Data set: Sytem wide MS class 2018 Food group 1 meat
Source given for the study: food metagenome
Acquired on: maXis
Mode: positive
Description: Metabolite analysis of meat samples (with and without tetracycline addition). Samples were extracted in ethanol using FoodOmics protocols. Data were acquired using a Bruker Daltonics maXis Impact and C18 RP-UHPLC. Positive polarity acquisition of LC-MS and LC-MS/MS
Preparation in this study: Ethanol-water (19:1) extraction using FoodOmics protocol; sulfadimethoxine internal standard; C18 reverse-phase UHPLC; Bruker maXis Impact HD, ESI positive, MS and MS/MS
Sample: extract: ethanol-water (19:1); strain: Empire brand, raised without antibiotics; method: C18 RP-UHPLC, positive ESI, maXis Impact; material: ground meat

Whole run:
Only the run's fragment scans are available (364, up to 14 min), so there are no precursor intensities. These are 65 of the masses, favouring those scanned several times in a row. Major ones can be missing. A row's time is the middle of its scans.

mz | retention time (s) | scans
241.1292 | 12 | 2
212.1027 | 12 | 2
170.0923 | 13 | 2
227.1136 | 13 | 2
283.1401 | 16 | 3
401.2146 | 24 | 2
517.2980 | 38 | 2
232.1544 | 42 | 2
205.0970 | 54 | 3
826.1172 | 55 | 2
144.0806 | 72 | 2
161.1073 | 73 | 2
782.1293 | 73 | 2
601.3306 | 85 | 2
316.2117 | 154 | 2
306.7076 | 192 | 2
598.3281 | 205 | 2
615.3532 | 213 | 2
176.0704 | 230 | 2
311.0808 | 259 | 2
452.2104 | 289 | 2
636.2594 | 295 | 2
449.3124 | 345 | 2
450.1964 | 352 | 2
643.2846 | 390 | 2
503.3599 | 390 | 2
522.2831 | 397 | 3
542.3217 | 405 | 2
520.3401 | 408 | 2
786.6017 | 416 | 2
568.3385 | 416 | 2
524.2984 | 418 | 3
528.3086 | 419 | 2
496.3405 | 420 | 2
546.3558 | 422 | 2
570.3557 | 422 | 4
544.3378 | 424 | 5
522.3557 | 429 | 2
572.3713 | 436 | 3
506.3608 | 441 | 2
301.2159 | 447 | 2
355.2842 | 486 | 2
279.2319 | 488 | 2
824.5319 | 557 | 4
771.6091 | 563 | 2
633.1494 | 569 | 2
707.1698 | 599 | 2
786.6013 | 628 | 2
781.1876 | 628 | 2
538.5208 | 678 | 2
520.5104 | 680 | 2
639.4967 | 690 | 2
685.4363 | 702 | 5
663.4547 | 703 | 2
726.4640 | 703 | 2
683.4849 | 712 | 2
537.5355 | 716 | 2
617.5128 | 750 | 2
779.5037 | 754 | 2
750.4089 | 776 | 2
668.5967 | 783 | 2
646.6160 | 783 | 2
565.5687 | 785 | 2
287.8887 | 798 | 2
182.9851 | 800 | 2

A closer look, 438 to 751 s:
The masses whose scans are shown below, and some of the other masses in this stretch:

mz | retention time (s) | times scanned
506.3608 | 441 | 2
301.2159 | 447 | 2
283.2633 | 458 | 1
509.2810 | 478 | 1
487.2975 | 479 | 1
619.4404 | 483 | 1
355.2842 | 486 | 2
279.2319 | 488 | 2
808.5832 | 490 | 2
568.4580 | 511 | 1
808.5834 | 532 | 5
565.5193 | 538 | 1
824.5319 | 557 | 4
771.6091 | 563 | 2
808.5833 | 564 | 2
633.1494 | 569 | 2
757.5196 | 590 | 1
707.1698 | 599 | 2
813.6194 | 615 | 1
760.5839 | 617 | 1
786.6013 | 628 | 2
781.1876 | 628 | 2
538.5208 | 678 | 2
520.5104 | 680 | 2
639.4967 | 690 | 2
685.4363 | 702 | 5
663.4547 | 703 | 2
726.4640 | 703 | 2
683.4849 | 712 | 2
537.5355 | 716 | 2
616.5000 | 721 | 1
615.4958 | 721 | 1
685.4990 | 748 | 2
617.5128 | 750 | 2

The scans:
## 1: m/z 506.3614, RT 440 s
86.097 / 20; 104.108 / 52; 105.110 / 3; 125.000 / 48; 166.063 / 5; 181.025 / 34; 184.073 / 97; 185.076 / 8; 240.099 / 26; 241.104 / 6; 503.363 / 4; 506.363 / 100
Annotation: A weak lead: LPC O-18:2, C26H52NO6P, [M+H]+. (p = 0.51).
Annotated peaks: m/z 86.097 C5H12N+; m/z 104.108 C5H14NO+; m/z 125.000 C2H6O4P+; m/z 166.063 C5H13NO3P+; m/z 181.025 C5H10O5P+; m/z 184.073 C5H15NO4P+; m/z 240.099 C8H19NO5P+; m/z 506.363 precursor

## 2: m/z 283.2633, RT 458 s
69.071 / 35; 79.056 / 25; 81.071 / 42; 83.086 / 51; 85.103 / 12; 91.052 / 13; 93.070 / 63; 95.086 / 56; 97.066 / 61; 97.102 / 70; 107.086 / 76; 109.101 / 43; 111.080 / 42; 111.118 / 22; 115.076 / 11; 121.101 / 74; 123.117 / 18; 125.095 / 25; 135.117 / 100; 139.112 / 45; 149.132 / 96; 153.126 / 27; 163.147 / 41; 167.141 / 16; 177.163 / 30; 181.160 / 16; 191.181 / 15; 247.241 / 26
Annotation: Likely formula C18H34O2 ([M+H]+, ion C18H35O2+). (p = 0.86).
Annotated peaks: m/z 83.086 C6H11+; m/z 93.070 C7H9+; m/z 95.086 C7H11+ (C11H24O2 lost); m/z 97.066 C6H9O+ (C12H26O lost); m/z 97.102 C7H13+ (C11H22O2 lost); m/z 107.086 C8H11+; m/z 109.101 C8H13+ (C10H22O2 lost); m/z 111.080 C7H11O+ (C11H24O lost); m/z 111.118 C8H15+ (C10H20O2 lost); m/z 115.076 C6H11O2+ (C12H24 lost); m/z 121.101 C9H13+; m/z 123.117 C9H15+ (C9H20O2 lost); m/z 135.117 C10H15+; m/z 139.112 C9H15O+ (C9H20O lost); m/z 149.132 C11H17+; m/z 181.160 C12H21O+ (C6H14O lost)

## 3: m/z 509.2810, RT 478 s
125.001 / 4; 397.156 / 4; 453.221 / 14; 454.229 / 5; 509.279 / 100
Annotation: Composition C29H43NaO4P+; not identified further. Another ion of the same compound would help confirm this.

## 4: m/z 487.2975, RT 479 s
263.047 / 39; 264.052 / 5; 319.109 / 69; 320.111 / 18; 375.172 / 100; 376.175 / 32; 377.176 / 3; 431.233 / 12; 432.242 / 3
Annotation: [M+H]+ of C29H43O4P; best candidate, uncertain: CC(C)(C)c1cc2c(c(C(C)(C)C)c1)OP(=O)(O)Oc1c(cc(C(C)(C)C)cc1C(C)(C)C)C2. (p = 0.53).
Ranked candidates for C29H43O4P [M+H]+: CC(C)(C)c1cc2c(c(C(C)(C)C)c1)OP(=O)(O)Oc1c(cc(C(C)(C)C)cc1C(C)(C)C)C2 0.53; CC(C)(C)c1ccc2c(C(C)(C)C)c1Cc1c(C(C)(C)C)ccc(c1C(C)(C)C)OP(=O)(O)O2 0.04; COP1(=O)Oc2c(cc(C(C)(C)C)cc2C(C)(C)C)-c2cc(C(C)(C)C)cc(C(C)(C)C)c2O1 0.04; CC(C)(C)c1cc2c(c(C(C)(C)C)c1)Cc1c(cc(C(C)(C)C)cc1C(C)(C)C)OP(=O)(O)O2 0.04; not listed 0.35
Annotated peaks: m/z 263.047 C13H12O4P+; m/z 319.109 C17H20O4P+ (C12H24 lost); m/z 375.172 C21H28O4P+ (C8H16 lost)

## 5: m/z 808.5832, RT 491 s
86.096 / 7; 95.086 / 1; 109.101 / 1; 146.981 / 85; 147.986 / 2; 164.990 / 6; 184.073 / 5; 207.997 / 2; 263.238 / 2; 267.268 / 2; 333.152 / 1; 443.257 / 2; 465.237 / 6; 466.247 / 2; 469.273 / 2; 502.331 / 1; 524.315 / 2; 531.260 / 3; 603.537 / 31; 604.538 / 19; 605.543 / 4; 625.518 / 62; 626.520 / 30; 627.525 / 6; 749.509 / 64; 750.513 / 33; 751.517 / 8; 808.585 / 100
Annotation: Likely formula C44H84NO8P ([M+Na]+, ion C44H84NNaO8P+). (p = 0.70).
Annotated peaks: m/z 86.096 C5H12N+; m/z 146.981 C2H5NaO4P+; m/z 465.237 C23H39NaO6P+; m/z 603.537 C39H71O4+; m/z 749.509 C41H75NaO8P+ (C3H9N lost); m/z 808.585 precursor

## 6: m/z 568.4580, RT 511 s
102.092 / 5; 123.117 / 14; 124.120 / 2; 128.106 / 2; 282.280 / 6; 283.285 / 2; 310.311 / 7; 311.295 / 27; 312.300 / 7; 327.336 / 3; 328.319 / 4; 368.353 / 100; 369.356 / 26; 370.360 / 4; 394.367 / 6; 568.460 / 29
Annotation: Likely formula C33H61NO6 ([M+H]+, ion C33H62NO6+). (p = 0.84).
Ranked candidates for C33H61NO6 [M+H]+: CCCCCCCCCCCCCCCCCC(=O)OCCN1C(C)(C)CC(OC(=O)CCC(=O)O)CC1(C)C (in silico) 0.21; not listed 0.79
Annotated peaks: m/z 102.092 C5H12NO+; m/z 123.117 C9H15+; m/z 282.280 C18H36NO+; m/z 310.311 C20H40NO+; m/z 311.295 C20H39O2+; m/z 368.353 C23H46NO2+; m/z 394.367 C25H48NO2+ (C8H14O4 lost); m/z 568.460 precursor

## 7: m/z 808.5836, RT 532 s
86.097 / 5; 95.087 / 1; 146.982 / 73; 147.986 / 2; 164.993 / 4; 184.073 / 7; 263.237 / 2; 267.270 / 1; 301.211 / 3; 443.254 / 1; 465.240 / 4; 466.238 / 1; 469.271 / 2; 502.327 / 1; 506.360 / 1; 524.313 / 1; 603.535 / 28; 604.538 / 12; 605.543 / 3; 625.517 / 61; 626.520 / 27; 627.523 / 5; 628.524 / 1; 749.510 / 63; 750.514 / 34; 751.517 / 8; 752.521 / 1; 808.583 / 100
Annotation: Likely formula C44H84NO8P ([M+Na]+, ion C44H84NNaO8P+). (p = 0.71). Class: Glycerophospholipids.
Annotated peaks: m/z 86.097 C5H12N+; m/z 146.982 C2H5NaO4P+; m/z 164.993 C2H7NaO5P+; m/z 465.240 C23H39NaO6P+; m/z 749.510 C41H75NaO8P+ (C3H9N lost); m/z 808.583 precursor

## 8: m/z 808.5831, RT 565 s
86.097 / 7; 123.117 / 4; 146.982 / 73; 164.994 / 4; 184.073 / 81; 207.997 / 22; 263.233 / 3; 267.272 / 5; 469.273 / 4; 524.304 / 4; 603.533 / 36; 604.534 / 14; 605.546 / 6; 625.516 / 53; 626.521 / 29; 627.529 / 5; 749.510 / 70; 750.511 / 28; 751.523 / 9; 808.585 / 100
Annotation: Composition C44H84NNaO8P+; not identified further. A better scan would help confirm this. (p = 0.93).
Annotated peaks: m/z 86.097 C5H12N+; m/z 123.117 C9H15+; m/z 146.982 C2H5NaO4P+; m/z 469.273 C25H42O6P+; m/z 749.510 C41H75NaO8P+ (C3H9N lost); m/z 751.523 C41H77NaO8P+ (C3H7N lost); m/z 808.585 precursor

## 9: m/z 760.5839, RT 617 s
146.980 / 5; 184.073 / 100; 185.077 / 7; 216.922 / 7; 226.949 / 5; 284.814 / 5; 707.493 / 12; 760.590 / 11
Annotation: Likely formula C42H82NO8P ([M+H]+, ion C42H83NO8P+). A better scan would help confirm this. (p = 0.81).
Annotated peaks: m/z 184.073 C5H15NO4P+; m/z 760.590 precursor

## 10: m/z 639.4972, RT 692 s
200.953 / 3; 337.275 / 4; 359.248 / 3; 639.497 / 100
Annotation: Best ion formula, uncertain: C41H67O5+.

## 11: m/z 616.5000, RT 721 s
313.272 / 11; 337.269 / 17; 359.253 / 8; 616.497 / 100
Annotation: Best ion formula, uncertain: C39H67O5+. What was isolated is the M+1 isotope of that ion.

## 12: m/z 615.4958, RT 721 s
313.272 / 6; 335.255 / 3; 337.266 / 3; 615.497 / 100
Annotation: Best ion formula, uncertain: C39H67O5+. A better scan would help confirm this.

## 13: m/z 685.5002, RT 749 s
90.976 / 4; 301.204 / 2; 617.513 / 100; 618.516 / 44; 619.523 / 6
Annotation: Tentative formulas, best first: C39H74O5PS+, score 0.09. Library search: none.

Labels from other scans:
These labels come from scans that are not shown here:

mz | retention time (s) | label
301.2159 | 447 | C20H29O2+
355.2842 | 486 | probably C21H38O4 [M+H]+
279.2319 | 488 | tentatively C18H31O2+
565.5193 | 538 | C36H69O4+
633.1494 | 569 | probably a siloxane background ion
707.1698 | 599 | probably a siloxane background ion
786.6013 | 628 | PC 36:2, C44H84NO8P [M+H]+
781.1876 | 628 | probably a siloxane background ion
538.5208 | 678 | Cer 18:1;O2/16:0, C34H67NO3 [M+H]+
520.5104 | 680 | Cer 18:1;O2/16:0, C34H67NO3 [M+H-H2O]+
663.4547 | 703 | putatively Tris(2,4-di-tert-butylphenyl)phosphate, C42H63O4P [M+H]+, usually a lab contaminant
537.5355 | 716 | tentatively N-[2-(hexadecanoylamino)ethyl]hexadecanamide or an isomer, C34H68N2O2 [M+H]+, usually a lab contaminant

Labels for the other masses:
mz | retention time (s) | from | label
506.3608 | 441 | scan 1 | tentatively LPC O-18:2, C26H52NO6P [M+H]+
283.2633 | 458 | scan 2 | probably C18H34O2 [M+H]+
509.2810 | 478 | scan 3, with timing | probably [M+Na]+ of the molecule that gives 487.2975 (C29H43O4P), usually a lab contaminant
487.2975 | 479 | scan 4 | tentatively CC(C)(C)c1cc2c(c(C(C)(C)C)c1)OP(=O)(O)Oc1c(cc(C(C)(C)C)cc1C(C)(C)C)C2, C29H43O4P [M+H]+, usually a lab contaminant
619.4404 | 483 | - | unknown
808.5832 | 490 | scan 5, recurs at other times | probably C44H84NO8P [M+Na]+ (perhaps background, or a peak's tail)
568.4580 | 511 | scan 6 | probably C33H61NO6 [M+H]+
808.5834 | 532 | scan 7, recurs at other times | probably C44H84NO8P [M+Na]+ (perhaps background, or a peak's tail)
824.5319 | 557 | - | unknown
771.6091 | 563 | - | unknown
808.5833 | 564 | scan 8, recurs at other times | probably C44H84NNaO8P+ (perhaps background, or a peak's tail)
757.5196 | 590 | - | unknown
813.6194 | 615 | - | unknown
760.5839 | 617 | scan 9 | probably C42H82NO8P [M+H]+
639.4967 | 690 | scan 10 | tentatively C41H67O5+
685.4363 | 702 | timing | probably [M+Na]+ of the molecule that gives 663.4547 (putatively Tris(2,4-di-tert-butylphenyl)phosphate), usually a lab contaminant
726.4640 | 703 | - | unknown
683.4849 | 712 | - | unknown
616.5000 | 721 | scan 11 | perhaps an isotope peak of C39H67O5+
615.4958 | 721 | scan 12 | tentatively C39H67O5+
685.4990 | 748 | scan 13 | unknown
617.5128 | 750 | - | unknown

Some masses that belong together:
- At 479 s, 2 masses probably come from one molecule, tentatively CC(C)(C)c1cc2c(c(C(C)(C)C)c1)OP(=O)(O)Oc1c(cc(C(C)(C)C)cc1C(C)(C)C)C2 (C29H43O4P), usually a lab contaminant: 487.2975 [M+H]+ and 509.2810 [M+Na]+.
- At 703 s, 2 masses probably come from one molecule, putatively Tris(2,4-di-tert-butylphenyl)phosphate (C42H63O4P), usually a lab contaminant: 663.4547 [M+H]+ and 685.4363 [M+Na]+.